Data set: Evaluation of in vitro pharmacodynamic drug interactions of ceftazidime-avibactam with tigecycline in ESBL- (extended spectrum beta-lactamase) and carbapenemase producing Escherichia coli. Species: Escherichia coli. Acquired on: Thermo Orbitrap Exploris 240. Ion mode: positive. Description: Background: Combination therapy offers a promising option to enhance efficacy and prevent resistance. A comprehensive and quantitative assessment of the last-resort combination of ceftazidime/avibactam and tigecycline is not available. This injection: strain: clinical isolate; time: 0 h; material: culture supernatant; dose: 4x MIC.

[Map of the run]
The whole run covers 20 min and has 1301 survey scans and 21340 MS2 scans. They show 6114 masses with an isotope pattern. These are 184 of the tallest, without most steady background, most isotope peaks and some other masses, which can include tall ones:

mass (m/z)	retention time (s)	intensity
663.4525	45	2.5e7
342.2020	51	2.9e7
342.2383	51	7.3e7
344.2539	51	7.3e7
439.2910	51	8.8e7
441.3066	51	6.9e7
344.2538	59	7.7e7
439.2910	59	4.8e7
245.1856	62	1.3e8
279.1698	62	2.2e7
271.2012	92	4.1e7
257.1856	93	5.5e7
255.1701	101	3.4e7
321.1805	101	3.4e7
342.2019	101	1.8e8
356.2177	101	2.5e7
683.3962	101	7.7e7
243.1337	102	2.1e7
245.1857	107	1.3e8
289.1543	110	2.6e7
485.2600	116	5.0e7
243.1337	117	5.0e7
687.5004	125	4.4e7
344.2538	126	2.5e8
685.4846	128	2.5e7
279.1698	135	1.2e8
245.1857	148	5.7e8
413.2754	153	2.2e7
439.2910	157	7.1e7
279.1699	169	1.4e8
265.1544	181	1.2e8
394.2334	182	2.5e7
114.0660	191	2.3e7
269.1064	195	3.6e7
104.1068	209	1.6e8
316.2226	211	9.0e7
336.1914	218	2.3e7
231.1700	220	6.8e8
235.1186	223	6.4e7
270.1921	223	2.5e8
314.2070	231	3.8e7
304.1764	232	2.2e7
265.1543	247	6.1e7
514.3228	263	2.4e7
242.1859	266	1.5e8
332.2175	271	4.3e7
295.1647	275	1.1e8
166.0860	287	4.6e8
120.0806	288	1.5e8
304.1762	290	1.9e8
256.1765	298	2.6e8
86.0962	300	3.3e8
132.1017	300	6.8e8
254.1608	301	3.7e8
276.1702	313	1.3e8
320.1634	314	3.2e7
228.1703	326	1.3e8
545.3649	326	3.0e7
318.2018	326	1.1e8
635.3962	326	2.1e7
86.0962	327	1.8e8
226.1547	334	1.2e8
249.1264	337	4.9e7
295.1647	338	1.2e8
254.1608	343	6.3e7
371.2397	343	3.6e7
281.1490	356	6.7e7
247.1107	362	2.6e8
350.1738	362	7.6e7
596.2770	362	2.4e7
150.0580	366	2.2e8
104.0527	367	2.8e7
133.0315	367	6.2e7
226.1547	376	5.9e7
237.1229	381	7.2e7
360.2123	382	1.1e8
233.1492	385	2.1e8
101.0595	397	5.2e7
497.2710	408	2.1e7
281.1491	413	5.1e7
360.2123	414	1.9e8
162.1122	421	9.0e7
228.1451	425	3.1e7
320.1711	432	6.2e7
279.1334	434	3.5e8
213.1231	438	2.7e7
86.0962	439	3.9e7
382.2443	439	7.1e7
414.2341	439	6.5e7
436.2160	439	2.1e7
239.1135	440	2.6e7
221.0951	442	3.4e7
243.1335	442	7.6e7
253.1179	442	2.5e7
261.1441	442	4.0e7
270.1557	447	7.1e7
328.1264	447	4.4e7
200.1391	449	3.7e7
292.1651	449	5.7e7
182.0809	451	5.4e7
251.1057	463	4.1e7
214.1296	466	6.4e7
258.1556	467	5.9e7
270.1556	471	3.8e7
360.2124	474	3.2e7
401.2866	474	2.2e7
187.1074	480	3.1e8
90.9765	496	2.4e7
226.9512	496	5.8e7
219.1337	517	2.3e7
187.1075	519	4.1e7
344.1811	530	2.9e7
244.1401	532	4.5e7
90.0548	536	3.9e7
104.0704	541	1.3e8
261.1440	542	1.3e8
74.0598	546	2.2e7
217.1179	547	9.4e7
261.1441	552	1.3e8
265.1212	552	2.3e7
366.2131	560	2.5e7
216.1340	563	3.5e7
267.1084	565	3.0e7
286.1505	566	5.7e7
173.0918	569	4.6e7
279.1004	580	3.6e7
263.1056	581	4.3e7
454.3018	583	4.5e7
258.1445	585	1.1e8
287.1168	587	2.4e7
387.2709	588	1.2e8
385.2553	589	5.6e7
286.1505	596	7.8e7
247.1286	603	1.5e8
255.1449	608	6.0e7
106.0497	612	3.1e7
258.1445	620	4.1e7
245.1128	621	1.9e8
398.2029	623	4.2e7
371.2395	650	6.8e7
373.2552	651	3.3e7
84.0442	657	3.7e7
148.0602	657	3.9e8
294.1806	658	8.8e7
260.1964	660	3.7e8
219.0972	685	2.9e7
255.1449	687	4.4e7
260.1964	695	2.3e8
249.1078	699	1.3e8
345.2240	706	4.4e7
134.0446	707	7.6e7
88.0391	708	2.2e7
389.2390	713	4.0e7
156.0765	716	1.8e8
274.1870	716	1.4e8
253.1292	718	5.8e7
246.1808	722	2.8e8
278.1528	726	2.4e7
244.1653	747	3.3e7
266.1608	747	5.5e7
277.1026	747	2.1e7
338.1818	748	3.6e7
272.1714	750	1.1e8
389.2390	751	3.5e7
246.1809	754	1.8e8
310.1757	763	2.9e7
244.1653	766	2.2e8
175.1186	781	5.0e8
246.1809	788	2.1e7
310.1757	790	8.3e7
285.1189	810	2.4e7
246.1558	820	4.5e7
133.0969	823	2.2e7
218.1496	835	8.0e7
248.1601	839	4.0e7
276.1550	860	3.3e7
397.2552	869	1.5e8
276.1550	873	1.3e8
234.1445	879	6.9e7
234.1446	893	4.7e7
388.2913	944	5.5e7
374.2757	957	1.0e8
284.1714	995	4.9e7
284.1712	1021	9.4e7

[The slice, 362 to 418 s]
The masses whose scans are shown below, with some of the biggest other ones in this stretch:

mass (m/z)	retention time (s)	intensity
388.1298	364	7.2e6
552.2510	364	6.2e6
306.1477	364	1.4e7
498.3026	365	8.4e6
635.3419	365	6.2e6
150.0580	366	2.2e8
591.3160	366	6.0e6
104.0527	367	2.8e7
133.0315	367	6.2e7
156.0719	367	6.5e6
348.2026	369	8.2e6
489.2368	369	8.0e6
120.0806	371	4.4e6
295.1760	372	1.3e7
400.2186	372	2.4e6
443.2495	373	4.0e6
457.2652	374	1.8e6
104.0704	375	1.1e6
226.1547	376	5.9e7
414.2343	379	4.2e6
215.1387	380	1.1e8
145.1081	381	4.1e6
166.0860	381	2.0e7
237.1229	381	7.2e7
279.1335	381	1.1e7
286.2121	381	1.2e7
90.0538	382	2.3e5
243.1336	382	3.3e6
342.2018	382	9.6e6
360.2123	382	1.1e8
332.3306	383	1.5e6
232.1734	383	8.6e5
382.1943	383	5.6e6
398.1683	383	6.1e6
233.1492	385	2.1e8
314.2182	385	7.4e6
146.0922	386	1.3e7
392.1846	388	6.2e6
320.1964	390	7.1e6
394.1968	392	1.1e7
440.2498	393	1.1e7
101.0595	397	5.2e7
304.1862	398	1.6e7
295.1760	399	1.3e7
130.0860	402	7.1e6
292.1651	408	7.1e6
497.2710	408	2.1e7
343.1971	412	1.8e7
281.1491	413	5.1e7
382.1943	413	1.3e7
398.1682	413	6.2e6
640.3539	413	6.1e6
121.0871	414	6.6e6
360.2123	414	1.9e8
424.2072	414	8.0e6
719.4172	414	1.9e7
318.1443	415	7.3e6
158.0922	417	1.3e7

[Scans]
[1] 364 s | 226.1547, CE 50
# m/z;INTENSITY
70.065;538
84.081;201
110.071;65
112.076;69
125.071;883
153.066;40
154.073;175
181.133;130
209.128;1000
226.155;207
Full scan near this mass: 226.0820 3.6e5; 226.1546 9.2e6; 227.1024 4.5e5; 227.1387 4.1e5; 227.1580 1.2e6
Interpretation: Ion formula C11H20N3O2+; adduct and structure open. Estimated probability 0.99. Likely class: Carboxylic acids and derivatives.
Peak formulas, by exact mass: m/z 70.065 C4H8N+ (loss of C7H12N2O2); m/z 84.081 C5H10N+ (loss of C6H10N2O2); m/z 110.071 C5H8N3+ (loss of C6H12O2); m/z 112.076 C6H10NO+ (loss of C5H10N2O); m/z 125.071 C6H9N2O+ (loss of C5H11NO); m/z 153.066 C7H9N2O2+ (loss of C4H11N); m/z 154.073 C7H10N2O2+•; m/z 181.133 C10H17N2O+ (loss of CH3NO); m/z 209.128 C11H17N2O2+ (loss of NH3); m/z 226.155 C11H20N3O2+ (precursor)

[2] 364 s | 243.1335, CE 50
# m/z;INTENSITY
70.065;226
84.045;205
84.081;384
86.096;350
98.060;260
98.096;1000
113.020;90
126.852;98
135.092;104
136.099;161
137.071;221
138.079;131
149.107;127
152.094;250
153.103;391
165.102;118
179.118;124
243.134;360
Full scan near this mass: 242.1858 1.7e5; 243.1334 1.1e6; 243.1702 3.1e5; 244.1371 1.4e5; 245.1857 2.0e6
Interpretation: Ion formula C11H19N2O4+; adduct and structure open. Estimated probability 0.99.
Peak formulas, by exact mass: m/z 70.065 C4H8N+ (loss of C7H11NO4); m/z 84.045 C4H6NO+ (loss of C7H13NO3); m/z 84.081 C5H10N+ (loss of C6H9NO4); m/z 86.096 C5H12N+ (loss of C6H7NO4); m/z 98.060 C5H8NO+ (loss of C6H11NO3); m/z 98.096 C6H12N+ (loss of C5H7NO4); m/z 135.092 C8H11N2+ (loss of C3H8O4); m/z 136.099 C8H12N2+•; m/z 137.071 C7H9N2O+ (loss of C4H10O3); m/z 138.079 C7H10N2O+•; m/z 149.107 C9H13N2+ (loss of C2H6O4); m/z 152.094 C8H12N2O+•; m/z 153.103 C8H13N2O+ (loss of C3H6O3); m/z 165.102 C9H13N2O+ (loss of C2H6O3); m/z 179.118 C10H15N2O+ (loss of CH2O2 + H2O); m/z 243.134 C11H19N2O4+ (precursor)

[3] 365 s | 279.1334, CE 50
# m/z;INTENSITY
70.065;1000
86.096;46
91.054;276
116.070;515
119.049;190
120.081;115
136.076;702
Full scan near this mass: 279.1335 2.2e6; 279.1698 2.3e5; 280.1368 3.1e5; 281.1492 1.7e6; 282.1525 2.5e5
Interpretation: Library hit: tyrosyl-proline; C14H18N2O4; [M+H]+; C(=O)(C(N)Cc1ccc(O)cc1)N1CCCC1C(=O)O. Class: Organic acids and derivatives > Carboxylic acids and derivatives.
Peak formulas, by exact mass: m/z 70.065 C4H8N+ pyrrolinium (proline/pyrrolidine immonium); m/z 86.096 C5H12N+ (loss of C9H7NO4); m/z 91.054 C7H7+ benzyl/tropylium; m/z 116.070 C5H10NO2+ (piece *N1CCCC1C(=O)O); m/z 119.049 C8H7O+ (loss of C6H12N2O3); m/z 136.076 C8H10NO+ tyrosine immonium

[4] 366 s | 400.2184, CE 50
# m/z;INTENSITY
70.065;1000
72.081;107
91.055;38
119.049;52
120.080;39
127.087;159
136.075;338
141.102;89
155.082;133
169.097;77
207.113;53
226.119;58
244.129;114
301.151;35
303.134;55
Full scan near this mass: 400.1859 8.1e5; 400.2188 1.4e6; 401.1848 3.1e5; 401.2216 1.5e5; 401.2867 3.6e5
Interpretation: Likely formula C17H29N5O6 ([M+H]+, ion C17H30N5O6+). Estimated probability 0.97. Likely class: Polypeptides.
Candidates for C17H29N5O6 [M+H]+, with the chance of each: CC(NC(=O)C1CCCN1C(=O)CNC(=O)C(N)C(C)C)C(=O)NCC(=O)O (in silico): 0.20; something else: 0.80
Peak formulas, by exact mass: m/z 70.065 C4H8N+; m/z 72.081 C4H10N+; m/z 119.049 C8H7O+; m/z 127.087 C6H11N2O+; m/z 136.075 C8H10NO+; m/z 141.102 C7H13N2O+; m/z 155.082 C7H11N2O2+; m/z 169.097 C8H13N2O2+; m/z 207.113 C11H15N2O2+ (loss of C6H15N3O4); m/z 244.129 C10H18N3O4+ (loss of C7H12N2O2); m/z 303.134 C16H19N2O4+

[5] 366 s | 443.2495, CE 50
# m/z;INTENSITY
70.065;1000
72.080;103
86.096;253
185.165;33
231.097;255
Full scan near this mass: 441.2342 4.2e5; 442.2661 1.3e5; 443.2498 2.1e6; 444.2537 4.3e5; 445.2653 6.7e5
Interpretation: Likely formula C20H34N4O7 ([M+H]+, ion C20H35N4O7+). Estimated probability 0.99.
Candidates for C20H34N4O7 [M+H]+, with the chance of each: CCC(C)C(N)C(=O)NC(C(=O)N1CCCC1C(=O)NC(CC(=O)O)C(=O)O)C(C)C (in silico): 0.08; CCC(C)C(NC(=O)C(N)C(C)C)C(=O)N1CCCC1C(=O)NC(CC(=O)O)C(=O)O (in silico): 0.03; something else: 0.89
Peak formulas, by exact mass: m/z 70.065 C4H8N+; m/z 72.080 C4H10N+; m/z 86.096 C5H12N+; m/z 231.097 C9H15N2O5+

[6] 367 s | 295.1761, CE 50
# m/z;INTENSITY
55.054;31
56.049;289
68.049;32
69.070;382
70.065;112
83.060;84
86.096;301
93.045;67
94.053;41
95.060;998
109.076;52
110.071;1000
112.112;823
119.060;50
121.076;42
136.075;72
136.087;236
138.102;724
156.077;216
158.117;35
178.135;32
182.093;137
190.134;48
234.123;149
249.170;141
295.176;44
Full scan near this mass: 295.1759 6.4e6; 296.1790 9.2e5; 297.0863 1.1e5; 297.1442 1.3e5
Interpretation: Likely formula C14H22N4O3 ([M+H]+, ion C14H23N4O3+). Estimated probability 0.80. Likely class: Carboxylic acids and derivatives.
Peak formulas, by exact mass: m/z 56.049 C3H6N+; m/z 69.070 C5H9+; m/z 70.065 C4H8N+; m/z 83.060 C4H7N2+; m/z 86.096 C5H12N+; m/z 93.045 C5H5N2+; m/z 95.060 C5H7N2+; m/z 109.076 C6H9N2+ (loss of C8H14N2O3); m/z 110.071 C5H8N3+ (loss of C9H15NO3); m/z 112.112 C7H14N+ (loss of C7H9N3O3); m/z 119.060 C7H7N2+ (loss of C7H16N2O3); m/z 121.076 C7H9N2+ (loss of C7H14N2O3); m/z 136.075 C8H10NO+ (loss of C6H13N3O2); m/z 136.087 C7H10N3+ (loss of C7H13NO3); m/z 138.102 C7H12N3+ (loss of C7H11NO3); m/z 156.077 C6H10N3O2+ (loss of C8H13NO); m/z 182.093 C8H12N3O2+ (loss of C6H11NO); m/z 190.134 C11H16N3+ (loss of C3H7NO3); m/z 234.123 C12H16N3O2+ (loss of C2H7NO); m/z 249.170 C13H21N4O+ (loss of CH2O2); m/z 295.176 C14H23N4O3+ (precursor)

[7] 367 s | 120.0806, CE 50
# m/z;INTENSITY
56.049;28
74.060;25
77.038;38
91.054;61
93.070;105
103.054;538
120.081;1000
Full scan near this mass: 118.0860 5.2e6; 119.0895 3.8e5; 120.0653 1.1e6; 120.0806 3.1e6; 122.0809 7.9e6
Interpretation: Ion formula C8H10N+; adduct and structure open. May be an in-source fragment. Estimated probability 1.00.
Peak formulas, by exact mass: m/z 56.049 C3H6N+ (loss of C5H4); m/z 77.038 C6H5+ (loss of C2H5N); m/z 91.054 C7H7+ (loss of CH3N); m/z 93.070 C7H9+ (loss of HCN); m/z 103.054 C8H7+ (loss of NH3); m/z 120.081 C8H10N+ (precursor)

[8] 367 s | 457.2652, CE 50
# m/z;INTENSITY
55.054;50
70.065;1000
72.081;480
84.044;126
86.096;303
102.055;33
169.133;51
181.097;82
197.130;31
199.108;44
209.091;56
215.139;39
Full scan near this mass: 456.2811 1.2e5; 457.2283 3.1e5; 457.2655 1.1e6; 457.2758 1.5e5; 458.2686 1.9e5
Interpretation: Ion formula C21H37N4O7+; adduct and structure open. Estimated probability 0.98.
Peak formulas, by exact mass: m/z 55.054 C4H7+; m/z 70.065 C4H8N+; m/z 72.081 C4H10N+; m/z 84.044 C4H6NO+; m/z 86.096 C5H12N+; m/z 169.133 C9H17N2O+; m/z 181.097 C9H13N2O2+; m/z 199.108 C9H15N2O3+; m/z 209.091 C10H13N2O3+

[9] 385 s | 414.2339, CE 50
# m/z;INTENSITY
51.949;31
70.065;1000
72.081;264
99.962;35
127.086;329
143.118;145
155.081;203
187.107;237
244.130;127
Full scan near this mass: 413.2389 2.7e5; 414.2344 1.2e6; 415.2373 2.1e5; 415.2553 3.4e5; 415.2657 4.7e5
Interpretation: Tentatively CC(N)C(=O)NC(C(=O)NCC(=O)N1CCCC1C(=O)NC(C)C(=O)O)C(C)C or a related isomer (C18H31N5O6, [M+H]+). Estimated probability 0.51. Likely class: Polypeptides.
Candidates for C18H31N5O6 [M+H]+, with the chance of each: CC(N)C(=O)NC(C(=O)NCC(=O)N1CCCC1C(=O)NC(C)C(=O)O)C(C)C: 0.39; CC(NC(=O)C1CCCN1C(=O)CNC(=O)C(C)NC(=O)C(N)C(C)C)C(=O)O (in silico): 0.03; something else: 0.58
Peak formulas, by exact mass: m/z 70.065 C4H8N+; m/z 72.081 C4H10N+; m/z 127.086 C6H11N2O+; m/z 143.118 C7H15N2O+; m/z 155.081 C7H11N2O2+; m/z 187.107 C8H15N2O3+; m/z 244.130 C10H18N3O4+ (loss of C8H14N2O2)

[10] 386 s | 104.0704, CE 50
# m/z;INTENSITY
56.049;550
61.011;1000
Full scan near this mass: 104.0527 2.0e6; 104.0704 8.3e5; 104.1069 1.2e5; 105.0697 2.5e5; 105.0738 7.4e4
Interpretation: Likely formula C4H9NO2 ([M+H]+, ion C4H10NO2+). Some main peaks are unassigned, so the spectrum may be mixed. The spectrum may be mixed.

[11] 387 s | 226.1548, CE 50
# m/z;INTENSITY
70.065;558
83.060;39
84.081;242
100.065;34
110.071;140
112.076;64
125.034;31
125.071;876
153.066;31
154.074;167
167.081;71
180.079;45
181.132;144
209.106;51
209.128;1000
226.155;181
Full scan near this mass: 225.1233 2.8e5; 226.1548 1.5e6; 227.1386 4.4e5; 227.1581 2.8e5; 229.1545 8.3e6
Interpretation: Likely formula C11H19N3O2 ([M+H]+, ion C11H20N3O2+). Estimated probability 0.82. Likely class: Carboxylic acids and derivatives.
Peak formulas, by exact mass: m/z 70.065 C4H8N+ (loss of C7H12N2O2); m/z 84.081 C5H10N+ (loss of C6H10N2O2); m/z 110.071 C5H8N3+ (loss of C6H12O2); m/z 112.076 C6H10NO+ (loss of C5H10N2O); m/z 125.071 C6H9N2O+ (loss of C5H11NO); m/z 154.074 C7H10N2O2+•; m/z 167.081 C8H11N2O2+ (loss of C3H9N); m/z 181.132 C10H17N2O+ (loss of CH3NO); m/z 209.128 C11H17N2O2+ (loss of NH3); m/z 226.155 C11H20N3O2+ (precursor)

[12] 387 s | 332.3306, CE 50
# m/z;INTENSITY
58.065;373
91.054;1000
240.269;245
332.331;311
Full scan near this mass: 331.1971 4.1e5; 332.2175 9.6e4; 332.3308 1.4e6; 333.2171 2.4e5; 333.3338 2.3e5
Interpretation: Ion formula C23H42N+; adduct and structure open. Estimated probability 1.00. Likely class: Benzene and substituted derivatives.
Peak formulas, by exact mass: m/z 58.065 C3H8N+; m/z 91.054 C7H7+; m/z 240.269 C16H34N+ (loss of C7H8); m/z 332.331 C23H42N+ (precursor)

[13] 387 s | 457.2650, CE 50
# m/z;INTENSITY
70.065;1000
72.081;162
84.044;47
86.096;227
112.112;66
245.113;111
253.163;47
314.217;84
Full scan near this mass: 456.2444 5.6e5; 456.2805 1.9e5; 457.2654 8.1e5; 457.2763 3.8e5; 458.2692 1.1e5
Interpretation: Likely formula C21H36N4O7 ([M+H]+, ion C21H37N4O7+). Estimated probability 0.98.
Peak formulas, by exact mass: m/z 70.065 C4H8N+; m/z 72.081 C4H10N+; m/z 84.044 C4H6NO+; m/z 86.096 C5H12N+; m/z 112.112 C7H14N+; m/z 245.113 C10H17N2O5+

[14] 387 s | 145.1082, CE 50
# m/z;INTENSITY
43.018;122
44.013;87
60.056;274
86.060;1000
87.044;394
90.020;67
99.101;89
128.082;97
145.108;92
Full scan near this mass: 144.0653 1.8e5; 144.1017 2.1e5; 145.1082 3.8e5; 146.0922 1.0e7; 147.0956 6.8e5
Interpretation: [M+H]+ of C5H12N4O, probably 4-guanidinobutanamide, NC(=O)CCCN=C(N)N. Estimated probability 0.78.
Candidates for C5H12N4O [M+H]+, with the chance of each: 4-guanidinobutanamide, NC(=O)CCCN=C(N)N: 0.78; something else: 0.22
Peak formulas, by exact mass: m/z 43.018 C2H3O+ (loss of C3H10N4); m/z 44.013 CH2NO+ (loss of C4H11N3); m/z 86.060 C4H8NO+ (piece *CCCC(N)=O); m/z 128.082 C5H10N3O+ (loss of NH3); m/z 145.108 C5H13N4O+ (precursor)

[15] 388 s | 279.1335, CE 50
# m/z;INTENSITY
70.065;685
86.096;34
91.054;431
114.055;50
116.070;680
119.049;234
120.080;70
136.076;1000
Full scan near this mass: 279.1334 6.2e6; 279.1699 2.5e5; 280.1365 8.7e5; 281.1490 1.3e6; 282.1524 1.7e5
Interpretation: Neutral formula C14H18N2O4 ([M+H]+); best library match tyrosyl-proline, SMILES NC(Cc1ccc(O)cc1)C(=O)N1CCCC1C(=O)O. Stereochemistry is not determined. Class: Organic acids and derivatives > Carboxylic acids and derivatives.
Peak formulas, by exact mass: m/z 70.065 C4H8N+ pyrrolinium (proline/pyrrolidine immonium); m/z 86.096 C5H12N+ (loss of C9H7NO4); m/z 91.054 C7H7+ benzyl/tropylium; m/z 114.055 C5H8NO2+ (piece *N1CCCC1C(=O)O); m/z 116.070 C5H10NO2+ (piece *N1CCCC1C(=O)O); m/z 119.049 C8H7O+ (loss of C6H12N2O3); m/z 120.080 C8H10N+ phenylalanine immonium; m/z 136.076 C8H10NO+ tyrosine immonium

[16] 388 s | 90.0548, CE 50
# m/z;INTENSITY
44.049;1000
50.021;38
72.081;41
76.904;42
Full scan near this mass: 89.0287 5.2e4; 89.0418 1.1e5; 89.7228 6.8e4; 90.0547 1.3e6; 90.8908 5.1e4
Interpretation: Likely formula C3H7NO2 ([M+H]+, ion C3H8NO2+). Estimated probability 0.83.
Candidates for C3H7NO2 [M+H]+, with the chance of each: Sarcosine, CNCC(=O)O: 0.37; something else: 0.63
Peak formulas, by exact mass: m/z 44.049 C2H6N+ (loss of CH2O2)

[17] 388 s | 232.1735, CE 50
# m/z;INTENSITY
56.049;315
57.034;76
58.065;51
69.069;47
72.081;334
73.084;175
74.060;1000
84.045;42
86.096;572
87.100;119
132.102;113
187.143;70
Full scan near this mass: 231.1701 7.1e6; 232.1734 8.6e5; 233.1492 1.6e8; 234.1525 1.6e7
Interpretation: Tentatively H-Ile-Val-OH, CCC(C)C(N)C(=O)NC(C(=O)O)C(C)C or a related isomer (C11H22N2O3, [M+H]+). Estimated probability 0.63. Likely class: Carboxylic acids and derivatives. The selected precursor is its M+1 isotope peak.

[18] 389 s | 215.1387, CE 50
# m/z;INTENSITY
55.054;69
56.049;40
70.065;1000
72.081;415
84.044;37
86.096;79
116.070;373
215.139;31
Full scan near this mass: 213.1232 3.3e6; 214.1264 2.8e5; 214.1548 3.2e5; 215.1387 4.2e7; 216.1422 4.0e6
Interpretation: C10H18N2O3, seen as [M+H]+. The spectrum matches H-Pro-Val-OH, N1CCCC1C(=O)NC(C(=O)O)C(C)C (MSI level 2).
Peak formulas, by exact mass: m/z 55.054 C4H7+ (loss of C6H12N2O3); m/z 70.065 C4H8N+ pyrrolinium (proline/pyrrolidine immonium); m/z 72.081 C4H10N+ valine immonium; m/z 84.044 C4H6NO+ (loss of C6H13NO2); m/z 86.096 C5H12N+ (loss of C5H7NO3); m/z 116.070 C5H10NO2+ (piece *NC(C(=O)O)C(C)C); m/z 215.139 C10H19N2O3+ (precursor)

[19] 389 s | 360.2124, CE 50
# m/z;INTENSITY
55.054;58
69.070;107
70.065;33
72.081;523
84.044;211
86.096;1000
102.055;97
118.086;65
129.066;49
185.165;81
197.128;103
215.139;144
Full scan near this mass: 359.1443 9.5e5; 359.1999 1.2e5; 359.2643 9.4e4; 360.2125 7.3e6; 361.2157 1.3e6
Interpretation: Tentatively Ile-Val-Glu, CCC(C)C(N)C(=O)NC(C(=O)NC(CCC(=O)O)C(=O)O)C(C)C or a related isomer (C16H29N3O6, [M+H]+). Estimated probability 0.52.
Candidates for C16H29N3O6 [M+H]+, with the chance of each: Ile-Val-Glu, CCC(C)C(N)C(=O)NC(C(=O)NC(CCC(=O)O)C(=O)O)C(C)C: 0.41; Leu-Val-Glu, CC(C)CC(N)C(=O)NC(C(=O)NC(CCC(=O)O)C(=O)O)C(C)C: 0.06; Val-Ile-Glu, CCC(C)C(NC(=O)C(N)C(C)C)C(=O)NC(CCC(=O)O)C(=O)O: 0.04; something else: 0.49
Peak formulas, by exact mass: m/z 55.054 C4H7+; m/z 69.070 C5H9+; m/z 72.081 C4H10N+; m/z 84.044 C4H6NO+; m/z 86.096 C5H12N+; m/z 102.055 C4H8NO2+; m/z 118.086 C5H12NO2+; m/z 129.066 C5H9N2O2+; m/z 185.165 C10H21N2O+ (loss of C6H9NO5); m/z 197.128 C10H17N2O2+ (loss of C6H13NO4); m/z 215.139 C10H19N2O3+ (loss of C6H11NO3)

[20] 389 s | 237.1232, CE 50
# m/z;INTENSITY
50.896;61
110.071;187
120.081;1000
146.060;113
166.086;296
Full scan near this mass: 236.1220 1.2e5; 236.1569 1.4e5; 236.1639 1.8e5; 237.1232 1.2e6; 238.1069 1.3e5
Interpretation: Best ion formula, uncertain: C12H17N2O3+. Estimated probability 0.52. Likely class: Carboxylic acids and derivatives.
Peak formulas, by exact mass: m/z 120.081 C8H10N+ (loss of C4H7NO3); m/z 146.060 C9H8NO+ (loss of C3H9NO2); m/z 166.086 C9H12NO2+ (loss of C3H5NO)

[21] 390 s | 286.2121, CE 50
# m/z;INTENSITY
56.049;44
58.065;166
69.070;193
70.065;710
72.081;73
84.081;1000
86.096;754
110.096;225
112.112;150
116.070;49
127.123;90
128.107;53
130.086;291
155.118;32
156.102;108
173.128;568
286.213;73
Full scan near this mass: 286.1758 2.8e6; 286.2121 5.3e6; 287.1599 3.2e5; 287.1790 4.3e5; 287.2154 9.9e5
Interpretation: Best ion formula, uncertain: C14H28N3O3+. Estimated probability 0.82. Likely class: Carboxylic acids and derivatives.
Peak formulas, by exact mass: m/z 56.049 C3H6N+; m/z 58.065 C3H8N+; m/z 69.070 C5H9+; m/z 70.065 C4H8N+; m/z 72.081 C4H10N+; m/z 84.081 C5H10N+; m/z 86.096 C5H12N+; m/z 110.096 C7H12N+ (loss of C7H16N2O3); m/z 112.112 C7H14N+ (loss of C7H14N2O3); m/z 116.070 C5H10NO2+ (loss of C9H18N2O); m/z 127.123 C7H15N2+ (loss of C7H13NO3); m/z 128.107 C7H14NO+ (loss of C7H14N2O2); m/z 130.086 C6H12NO2+ (loss of C8H16N2O); m/z 156.102 C8H14NO2+ (loss of C6H14N2O); m/z 173.128 C8H17N2O2+ (loss of C6H11NO); m/z 286.213 C14H28N3O3+ (precursor)

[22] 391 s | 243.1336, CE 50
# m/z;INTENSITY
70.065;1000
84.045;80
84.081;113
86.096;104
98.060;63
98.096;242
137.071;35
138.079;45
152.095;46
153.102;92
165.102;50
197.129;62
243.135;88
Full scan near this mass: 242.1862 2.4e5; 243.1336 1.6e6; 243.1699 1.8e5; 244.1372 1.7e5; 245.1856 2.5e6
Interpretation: Likely formula C11H18N2O4 ([M+H]+, ion C11H19N2O4+). Estimated probability 0.94.
Peak formulas, by exact mass: m/z 70.065 C4H8N+ (loss of C7H11NO4); m/z 84.045 C4H6NO+ (loss of C7H13NO3); m/z 84.081 C5H10N+ (loss of C6H9NO4); m/z 86.096 C5H12N+ (loss of C6H7NO4); m/z 98.060 C5H8NO+ (loss of C6H11NO3); m/z 98.096 C6H12N+ (loss of C5H7NO4); m/z 153.102 C8H13N2O+ (loss of C3H6O3); m/z 165.102 C9H13N2O+ (loss of C2H6O3); m/z 197.129 C10H17N2O2+ (loss of CH2O2); m/z 243.135 C11H19N2O4+ (precursor)

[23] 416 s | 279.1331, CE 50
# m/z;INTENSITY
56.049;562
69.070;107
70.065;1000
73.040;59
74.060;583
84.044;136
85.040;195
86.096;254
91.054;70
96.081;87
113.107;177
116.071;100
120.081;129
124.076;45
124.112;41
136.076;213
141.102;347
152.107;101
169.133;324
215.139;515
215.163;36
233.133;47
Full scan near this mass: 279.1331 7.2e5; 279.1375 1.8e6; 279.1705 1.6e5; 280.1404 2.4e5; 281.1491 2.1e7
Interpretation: Best ion formula, uncertain: C14H19N2O4+. Estimated probability 0.59. Likely class: Carboxylic acids and derivatives. The spectrum may be mixed.
Peak formulas, by exact mass: m/z 56.049 C3H6N+; m/z 69.070 C5H9+; m/z 70.065 C4H8N+; m/z 73.040 C2H5N2O+; m/z 74.060 C3H8NO+; m/z 84.044 C4H6NO+ (loss of C10H13NO3); m/z 85.040 C3H5N2O+ (loss of C11H14O3); m/z 86.096 C5H12N+ (loss of C9H7NO4); m/z 91.054 C7H7+ (loss of C7H12N2O4); m/z 96.081 C6H10N+ (loss of C8H9NO4); m/z 113.107 C6H13N2+ (loss of C8H6O4); m/z 116.071 C5H10NO2+ (loss of C9H9NO2); m/z 120.081 C8H10N+ (loss of C6H9NO4); m/z 124.076 C7H10NO+ (loss of C7H9NO3); m/z 124.112 C8H14N+ (loss of C6H5NO4); m/z 136.076 C8H10NO+ (loss of C6H9NO3); m/z 141.102 C7H13N2O+ (loss of C7H6O3); m/z 152.107 C9H14NO+ (loss of C5H5NO3)

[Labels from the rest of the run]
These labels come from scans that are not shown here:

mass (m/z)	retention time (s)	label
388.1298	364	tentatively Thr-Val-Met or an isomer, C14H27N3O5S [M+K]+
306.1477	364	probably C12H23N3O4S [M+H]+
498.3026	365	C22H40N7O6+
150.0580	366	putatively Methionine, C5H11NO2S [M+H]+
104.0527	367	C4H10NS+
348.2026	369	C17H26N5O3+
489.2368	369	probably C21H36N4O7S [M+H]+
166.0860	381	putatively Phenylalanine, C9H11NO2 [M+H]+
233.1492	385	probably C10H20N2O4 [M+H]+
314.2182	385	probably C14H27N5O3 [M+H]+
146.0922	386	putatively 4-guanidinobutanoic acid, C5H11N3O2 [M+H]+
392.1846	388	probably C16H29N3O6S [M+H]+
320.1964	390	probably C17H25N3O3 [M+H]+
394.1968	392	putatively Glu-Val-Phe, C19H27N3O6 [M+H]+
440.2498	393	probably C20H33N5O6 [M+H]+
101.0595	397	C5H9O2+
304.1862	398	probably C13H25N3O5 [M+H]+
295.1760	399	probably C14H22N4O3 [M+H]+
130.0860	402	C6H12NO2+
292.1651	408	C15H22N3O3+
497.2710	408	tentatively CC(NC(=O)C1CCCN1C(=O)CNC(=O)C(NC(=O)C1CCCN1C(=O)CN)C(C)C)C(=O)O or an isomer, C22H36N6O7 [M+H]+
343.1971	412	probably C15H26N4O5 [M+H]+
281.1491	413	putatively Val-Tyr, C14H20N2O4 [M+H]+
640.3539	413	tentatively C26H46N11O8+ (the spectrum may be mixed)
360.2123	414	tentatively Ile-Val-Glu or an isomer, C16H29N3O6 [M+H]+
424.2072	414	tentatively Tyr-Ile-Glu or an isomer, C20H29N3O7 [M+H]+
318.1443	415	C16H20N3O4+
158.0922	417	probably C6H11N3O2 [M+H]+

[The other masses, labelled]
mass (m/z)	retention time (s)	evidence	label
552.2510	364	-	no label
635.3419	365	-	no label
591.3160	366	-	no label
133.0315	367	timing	probably [M+H-NH3]+ of the molecule that gives 150.0580 (putatively Methionine)
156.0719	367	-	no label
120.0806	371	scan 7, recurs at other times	C8H10N+ (perhaps background, or a peak's tail)
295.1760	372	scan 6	probably C14H22N4O3 [M+H]+
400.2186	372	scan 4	probably C17H29N5O6 [M+H]+
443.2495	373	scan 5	probably C20H34N4O7 [M+H]+
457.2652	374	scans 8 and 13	probably C21H36N4O7 [M+H]+
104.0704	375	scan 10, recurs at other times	probably C4H9NO2 [M+H]+ (the spectrum may be mixed) (perhaps background, or a peak's tail)
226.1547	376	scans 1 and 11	probably C11H19N3O2 [M+H]+
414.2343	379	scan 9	tentatively CC(N)C(=O)NC(C(=O)NCC(=O)N1CCCC1C(=O)NC(C)C(=O)O)C(C)C or an isomer, C18H31N5O6 [M+H]+
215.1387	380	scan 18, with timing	putatively H-Pro-Val-OH, C10H18N2O3 [M+H]+, though it may just be an in-source fragment of the molecule that gives 360.2123 (tentatively Ile-Val-Glu or an isomer)
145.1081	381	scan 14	likely 4-guanidinobutanamide, C5H12N4O [M+H]+
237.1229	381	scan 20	tentatively C12H17N2O3+
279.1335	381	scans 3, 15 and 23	putatively tyrosyl-proline, C14H18N2O4 [M+H]+
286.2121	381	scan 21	tentatively C14H28N3O3+
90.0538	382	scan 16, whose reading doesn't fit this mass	no label
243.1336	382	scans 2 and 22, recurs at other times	probably C11H18N2O4 [M+H]+ (perhaps background, or a peak's tail)
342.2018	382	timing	probably [M+H-H2O]+ of the molecule that gives 360.2123 (tentatively Ile-Val-Glu or an isomer)
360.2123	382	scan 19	tentatively Ile-Val-Glu or an isomer, C16H29N3O6 [M+H]+
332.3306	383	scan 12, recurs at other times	C23H42N+ (perhaps background, or a peak's tail)
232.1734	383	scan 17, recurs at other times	perhaps an isotope peak of C11H23N2O3+ (perhaps background, or a peak's tail)
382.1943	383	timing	probably [M+Na]+ of the molecule that gives 360.2123 (tentatively Ile-Val-Glu or an isomer)
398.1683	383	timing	probably [M+K]+ of the molecule that gives 360.2123 (tentatively Ile-Val-Glu or an isomer)
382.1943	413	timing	probably [M+Na]+ of the molecule that gives 360.2123 (tentatively Ile-Val-Glu or an isomer)
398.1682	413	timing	probably [M+K]+ of the molecule that gives 360.2123 (tentatively Ile-Val-Glu or an isomer)
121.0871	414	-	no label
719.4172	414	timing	probably [2M+H]+ of the molecule that gives 360.2123 (tentatively Ile-Val-Glu or an isomer)

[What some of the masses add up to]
- At 366 s, 2 masses probably come from one molecule, putatively Methionine (C5H11NO2S): 150.0580 [M+H]+ and 133.0315 [M+H-NH3]+.
- At 382 s, 4 masses probably come from one molecule, tentatively Ile-Val-Glu or an isomer (C16H29N3O6): 360.2123 [M+H]+, 382.1943 [M+Na]+, 398.1683 [M+K]+ and 342.2018 [M+H-H2O]+.
- At 414 s, 4 masses probably come from one molecule, tentatively Ile-Val-Glu or an isomer (C16H29N3O6): 360.2123 [M+H]+, 382.1943 [M+Na]+, 398.1682 [M+K]+ and 719.4172 [2M+H]+.